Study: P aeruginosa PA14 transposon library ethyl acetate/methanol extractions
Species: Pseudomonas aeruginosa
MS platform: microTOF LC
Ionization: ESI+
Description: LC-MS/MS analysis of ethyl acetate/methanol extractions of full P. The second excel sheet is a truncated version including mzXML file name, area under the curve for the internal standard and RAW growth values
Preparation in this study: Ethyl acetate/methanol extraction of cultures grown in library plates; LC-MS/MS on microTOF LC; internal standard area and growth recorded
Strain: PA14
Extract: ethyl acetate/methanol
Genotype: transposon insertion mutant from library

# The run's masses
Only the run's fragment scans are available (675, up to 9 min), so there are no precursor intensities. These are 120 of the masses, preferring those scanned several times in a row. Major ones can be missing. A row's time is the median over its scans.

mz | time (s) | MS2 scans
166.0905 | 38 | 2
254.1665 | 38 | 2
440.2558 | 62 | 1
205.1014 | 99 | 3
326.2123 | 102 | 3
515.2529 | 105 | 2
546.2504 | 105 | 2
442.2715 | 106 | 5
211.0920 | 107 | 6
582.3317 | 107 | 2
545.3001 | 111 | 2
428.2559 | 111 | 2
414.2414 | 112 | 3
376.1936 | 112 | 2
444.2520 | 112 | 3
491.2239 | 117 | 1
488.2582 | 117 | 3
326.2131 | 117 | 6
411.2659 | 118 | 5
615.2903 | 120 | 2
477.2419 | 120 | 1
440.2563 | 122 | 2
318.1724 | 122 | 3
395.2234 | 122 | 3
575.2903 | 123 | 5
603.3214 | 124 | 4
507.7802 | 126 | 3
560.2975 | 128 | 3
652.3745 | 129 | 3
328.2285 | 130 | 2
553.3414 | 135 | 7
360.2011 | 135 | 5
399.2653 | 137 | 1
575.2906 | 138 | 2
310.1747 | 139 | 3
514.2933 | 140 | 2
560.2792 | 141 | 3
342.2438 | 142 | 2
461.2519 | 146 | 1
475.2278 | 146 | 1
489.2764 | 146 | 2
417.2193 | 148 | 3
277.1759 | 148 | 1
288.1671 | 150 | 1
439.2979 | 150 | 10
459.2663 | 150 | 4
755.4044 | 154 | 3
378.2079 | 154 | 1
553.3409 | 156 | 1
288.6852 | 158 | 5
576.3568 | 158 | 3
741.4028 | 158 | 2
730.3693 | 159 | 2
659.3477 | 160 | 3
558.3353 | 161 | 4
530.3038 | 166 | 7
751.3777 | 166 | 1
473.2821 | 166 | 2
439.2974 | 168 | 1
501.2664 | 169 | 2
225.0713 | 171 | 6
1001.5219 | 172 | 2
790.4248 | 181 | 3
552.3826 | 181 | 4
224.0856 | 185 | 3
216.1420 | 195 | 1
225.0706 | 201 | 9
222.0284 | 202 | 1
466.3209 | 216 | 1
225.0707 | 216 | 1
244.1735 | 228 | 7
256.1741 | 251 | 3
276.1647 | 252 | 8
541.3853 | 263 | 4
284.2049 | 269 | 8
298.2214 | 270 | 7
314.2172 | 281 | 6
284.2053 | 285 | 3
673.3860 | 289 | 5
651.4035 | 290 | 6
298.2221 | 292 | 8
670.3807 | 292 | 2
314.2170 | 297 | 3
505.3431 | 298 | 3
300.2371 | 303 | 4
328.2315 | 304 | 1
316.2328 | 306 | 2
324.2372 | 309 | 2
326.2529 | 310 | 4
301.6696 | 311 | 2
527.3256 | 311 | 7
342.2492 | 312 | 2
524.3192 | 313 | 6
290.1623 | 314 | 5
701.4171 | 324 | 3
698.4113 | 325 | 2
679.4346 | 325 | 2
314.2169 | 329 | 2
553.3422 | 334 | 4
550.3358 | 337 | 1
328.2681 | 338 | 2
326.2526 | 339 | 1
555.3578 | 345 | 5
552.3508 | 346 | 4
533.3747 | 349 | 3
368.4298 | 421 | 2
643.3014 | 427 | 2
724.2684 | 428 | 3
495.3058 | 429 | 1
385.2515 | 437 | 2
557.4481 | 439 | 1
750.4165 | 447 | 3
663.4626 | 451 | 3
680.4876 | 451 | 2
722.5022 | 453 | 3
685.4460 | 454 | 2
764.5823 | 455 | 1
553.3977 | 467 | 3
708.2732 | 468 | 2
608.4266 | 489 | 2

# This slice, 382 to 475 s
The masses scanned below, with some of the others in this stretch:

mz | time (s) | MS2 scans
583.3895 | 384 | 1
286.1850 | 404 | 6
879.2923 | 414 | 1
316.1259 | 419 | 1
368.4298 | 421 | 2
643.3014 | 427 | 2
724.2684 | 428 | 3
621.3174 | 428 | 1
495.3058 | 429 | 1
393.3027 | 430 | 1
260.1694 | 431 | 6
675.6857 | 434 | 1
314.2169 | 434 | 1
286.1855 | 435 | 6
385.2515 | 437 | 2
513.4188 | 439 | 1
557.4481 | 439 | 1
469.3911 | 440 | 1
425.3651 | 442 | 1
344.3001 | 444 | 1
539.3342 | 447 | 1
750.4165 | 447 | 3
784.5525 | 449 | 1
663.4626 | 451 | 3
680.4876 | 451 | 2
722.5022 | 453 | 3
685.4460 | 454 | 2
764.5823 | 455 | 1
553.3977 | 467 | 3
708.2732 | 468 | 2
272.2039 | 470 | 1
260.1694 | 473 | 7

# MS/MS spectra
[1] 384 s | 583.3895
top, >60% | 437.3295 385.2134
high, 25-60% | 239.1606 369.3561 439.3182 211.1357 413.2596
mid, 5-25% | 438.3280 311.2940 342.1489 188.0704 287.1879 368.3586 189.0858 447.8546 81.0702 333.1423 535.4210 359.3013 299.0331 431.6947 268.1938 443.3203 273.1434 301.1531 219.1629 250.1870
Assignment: Losses from the precursor: C6H10O4 to 437.3295. Best ion formula, uncertain: C30H56NaO9+. A better scan would help confirm this.

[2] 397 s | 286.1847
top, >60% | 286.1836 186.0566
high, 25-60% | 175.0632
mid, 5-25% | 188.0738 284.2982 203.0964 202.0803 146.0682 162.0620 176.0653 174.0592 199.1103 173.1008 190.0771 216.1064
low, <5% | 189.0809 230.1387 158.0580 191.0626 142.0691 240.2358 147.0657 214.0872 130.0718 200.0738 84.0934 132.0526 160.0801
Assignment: Likely calcium adduct ion: CaC15H29NNa+. A better scan would help confirm this. Estimated probability 0.68.

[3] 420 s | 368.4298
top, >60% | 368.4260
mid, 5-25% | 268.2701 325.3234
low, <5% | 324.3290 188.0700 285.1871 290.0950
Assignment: Best ion formula, uncertain: C25H54N+. A better scan would help confirm this.

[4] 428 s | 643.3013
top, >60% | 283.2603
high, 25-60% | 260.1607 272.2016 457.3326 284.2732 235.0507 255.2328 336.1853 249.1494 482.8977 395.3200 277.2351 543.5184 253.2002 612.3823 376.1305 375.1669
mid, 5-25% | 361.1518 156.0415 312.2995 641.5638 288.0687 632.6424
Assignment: Ion C33H50NaO7P2+, likely [M+Na]+ of C33H50O7P2; structure open. Another ion of the same compound would help confirm this. Estimated probability 0.74.

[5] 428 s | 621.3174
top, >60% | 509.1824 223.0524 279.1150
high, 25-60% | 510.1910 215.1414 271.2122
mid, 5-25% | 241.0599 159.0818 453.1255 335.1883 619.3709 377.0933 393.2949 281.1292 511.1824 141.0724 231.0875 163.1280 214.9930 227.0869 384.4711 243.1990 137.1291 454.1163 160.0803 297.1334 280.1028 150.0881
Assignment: Elutes with scan 4, and the two masses fit one molecule, C33H50O7P2, as [M+Na]+ there and [M+H]+ here. The ion is then C33H51O7P2+.
Structure candidates for C33H50O7P2 [M+H]+, most likely first:
10% CC(C)(C)c1ccc(OP2OCC3(CO2)COP(=O)(Oc2ccc(C(C)(C)C)cc2C(C)(C)C)OC3)c(C(C)(C)C)c1
90% other

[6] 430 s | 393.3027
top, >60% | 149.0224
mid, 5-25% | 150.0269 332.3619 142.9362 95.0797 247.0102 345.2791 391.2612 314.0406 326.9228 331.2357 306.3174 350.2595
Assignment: Best ion formula, uncertain: C22H42NaO4+. A better scan would help confirm this.

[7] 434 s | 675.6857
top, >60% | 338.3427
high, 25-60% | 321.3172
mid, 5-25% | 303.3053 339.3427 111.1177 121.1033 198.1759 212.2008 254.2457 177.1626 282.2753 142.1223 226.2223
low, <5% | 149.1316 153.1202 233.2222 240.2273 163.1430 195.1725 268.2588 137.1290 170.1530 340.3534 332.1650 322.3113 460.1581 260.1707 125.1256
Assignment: Best ion formula, uncertain: C44H87N2O2+. A better scan would help confirm this. Estimated probability 0.85.

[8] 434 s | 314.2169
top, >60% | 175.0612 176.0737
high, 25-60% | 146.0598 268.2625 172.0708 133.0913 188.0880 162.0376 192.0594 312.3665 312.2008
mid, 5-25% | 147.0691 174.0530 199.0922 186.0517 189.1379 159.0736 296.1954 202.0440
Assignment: Reads as metal adduct ion. A better scan would help confirm this. Estimated probability 0.69.

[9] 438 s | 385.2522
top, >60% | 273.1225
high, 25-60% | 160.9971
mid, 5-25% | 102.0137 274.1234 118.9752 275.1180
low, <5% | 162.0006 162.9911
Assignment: Ion C19H37N4S2+, likely [M+H]+ of C19H36N4S2; structure open. Estimated probability 0.71.
Structure candidates for C19H36N4S2 [M+H]+, most likely first:
10% 6-(dioctylamino)-1H-1,3,5-triazine-2,4-dithione, CCCCCCCCN(CCCCCCCC)c1nc(=S)[nH]c(=S)[nH]1
6% 6-[bis(2-ethylhexyl)amino]-1H-1,3,5-triazine-2,4-dithione, CCCCC(CC)CN(CC(CC)CCCC)c1nc(=S)[nH]c(=S)[nH]1
84% other

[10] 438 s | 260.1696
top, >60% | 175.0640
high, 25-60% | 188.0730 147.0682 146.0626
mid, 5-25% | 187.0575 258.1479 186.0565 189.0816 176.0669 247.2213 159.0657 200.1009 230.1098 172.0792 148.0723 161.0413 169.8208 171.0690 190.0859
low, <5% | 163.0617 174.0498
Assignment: Likely calcium adduct ion: CaC15H26N+. A better scan would help confirm this. Estimated probability 0.70.

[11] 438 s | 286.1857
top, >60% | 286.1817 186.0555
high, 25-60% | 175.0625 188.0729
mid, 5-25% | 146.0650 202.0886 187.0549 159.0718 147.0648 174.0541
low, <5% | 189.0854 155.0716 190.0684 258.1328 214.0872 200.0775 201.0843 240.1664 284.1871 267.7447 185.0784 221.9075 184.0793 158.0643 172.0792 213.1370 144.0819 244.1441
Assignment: Likely calcium adduct ion: CaC15H29NNa+. Estimated probability 0.79.

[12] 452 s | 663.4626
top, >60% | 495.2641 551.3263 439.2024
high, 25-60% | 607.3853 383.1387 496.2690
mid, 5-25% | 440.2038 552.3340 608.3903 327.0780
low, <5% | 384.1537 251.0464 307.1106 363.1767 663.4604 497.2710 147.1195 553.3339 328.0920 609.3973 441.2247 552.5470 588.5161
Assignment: Assigned ions: 607.3853 C38H56O4P+, 551.3263 C34H48O4P+, 495.2641 C30H40O4P+, 439.2024 C26H32O4P+, 383.1387 C22H24O4P+, 363.1767 C27H23O+. Likely Tris(2,4-di-tert-butylphenyl)phosphate, CC(C)(C)c1ccc(OP(=O)(Oc2ccc(C(C)(C)C)cc2C(C)(C)C)Oc2ccc(C(C)(C)C)cc2C(C)(C)C)c(C(C)(C)C)c1 (C42H63O4P, [M+H]+). Estimated probability 0.83. Likely class: Organic phosphoric acids and derivatives.
Structure candidates for C42H63O4P [M+H]+, most likely first:
83% Tris(2,4-di-tert-butylphenyl)phosphate, CC(C)(C)c1ccc(OP(=O)(Oc2ccc(C(C)(C)C)cc2C(C)(C)C)Oc2ccc(C(C)(C)C)cc2C(C)(C)C)c(C(C)(C)C)c1
17% other

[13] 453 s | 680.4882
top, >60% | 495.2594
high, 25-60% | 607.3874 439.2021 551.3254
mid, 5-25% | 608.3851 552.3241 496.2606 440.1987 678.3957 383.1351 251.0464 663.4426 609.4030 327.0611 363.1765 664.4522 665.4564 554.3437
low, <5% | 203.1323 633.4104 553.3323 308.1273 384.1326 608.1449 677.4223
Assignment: Elutes with scan 12, and the two masses fit one molecule, C42H63O4P, as [M+H]+ there and [M+NH4]+ here. The ion is then C42H67NO4P+.

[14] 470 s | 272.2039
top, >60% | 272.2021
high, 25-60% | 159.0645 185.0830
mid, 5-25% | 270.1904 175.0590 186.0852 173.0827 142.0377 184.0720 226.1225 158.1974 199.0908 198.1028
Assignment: Best ion formula, uncertain: C18H26NO+. A better scan would help confirm this.

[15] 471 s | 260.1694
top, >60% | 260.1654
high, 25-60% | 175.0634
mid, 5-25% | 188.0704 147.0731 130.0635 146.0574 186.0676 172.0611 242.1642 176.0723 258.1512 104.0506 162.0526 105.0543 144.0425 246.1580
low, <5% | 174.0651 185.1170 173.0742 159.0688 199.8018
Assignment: Likely calcium adduct ion: CaC15H26N+. A better scan would help confirm this. Estimated probability 0.70.

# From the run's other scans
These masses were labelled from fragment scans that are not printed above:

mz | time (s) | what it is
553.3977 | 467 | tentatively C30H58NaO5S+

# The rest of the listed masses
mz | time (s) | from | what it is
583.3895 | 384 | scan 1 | tentatively C30H56NaO9+
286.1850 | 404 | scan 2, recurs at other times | probably a calcium adduct ion (perhaps background, or a peak's tail)
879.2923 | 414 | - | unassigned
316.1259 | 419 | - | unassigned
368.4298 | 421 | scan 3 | tentatively C25H54N+
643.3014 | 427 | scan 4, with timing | probably [M+Na]+ of the molecule that gives 621.3174 (C33H50O7P2)
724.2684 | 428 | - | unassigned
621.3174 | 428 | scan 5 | probably C33H50O7P2 [M+H]+
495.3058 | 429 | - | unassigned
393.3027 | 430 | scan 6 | tentatively C22H42NaO4+
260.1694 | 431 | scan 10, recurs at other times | probably a calcium adduct ion (perhaps background, or a peak's tail)
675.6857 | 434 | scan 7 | tentatively C44H87N2O2+
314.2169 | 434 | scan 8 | probably a metal adduct ion
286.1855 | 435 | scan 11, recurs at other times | probably a calcium adduct ion (perhaps background, or a peak's tail)
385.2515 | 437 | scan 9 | probably C19H36N4S2 [M+H]+
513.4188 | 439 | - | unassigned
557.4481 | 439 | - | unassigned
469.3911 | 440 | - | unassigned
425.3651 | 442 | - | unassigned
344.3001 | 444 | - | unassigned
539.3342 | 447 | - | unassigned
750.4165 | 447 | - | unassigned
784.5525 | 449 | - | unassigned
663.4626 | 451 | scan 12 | likely Tris(2,4-di-tert-butylphenyl)phosphate, C42H63O4P [M+H]+, usually a lab contaminant
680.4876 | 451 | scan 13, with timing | probably [M+NH4]+ of the molecule that gives 663.4626 (likely Tris(2,4-di-tert-butylphenyl)phosphate), usually a lab contaminant
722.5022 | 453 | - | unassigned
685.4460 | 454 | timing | probably [M+Na]+ of the molecule that gives 663.4626 (likely Tris(2,4-di-tert-butylphenyl)phosphate), usually a lab contaminant
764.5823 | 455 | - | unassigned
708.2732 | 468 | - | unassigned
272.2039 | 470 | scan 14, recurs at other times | tentatively C18H26NO+ (perhaps background, or a peak's tail)
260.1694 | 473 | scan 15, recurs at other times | probably a calcium adduct ion (perhaps background, or a peak's tail)

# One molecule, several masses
- At 428 s, 2 masses probably come from one molecule, C33H50O7P2: 621.3174 [M+H]+ and 643.3014 [M+Na]+.
- At 451 s, 3 masses probably come from one molecule, likely Tris(2,4-di-tert-butylphenyl)phosphate (C42H63O4P), usually a lab contaminant: 663.4626 [M+H]+, 685.4460 [M+Na]+ and 680.4876 [M+NH4]+.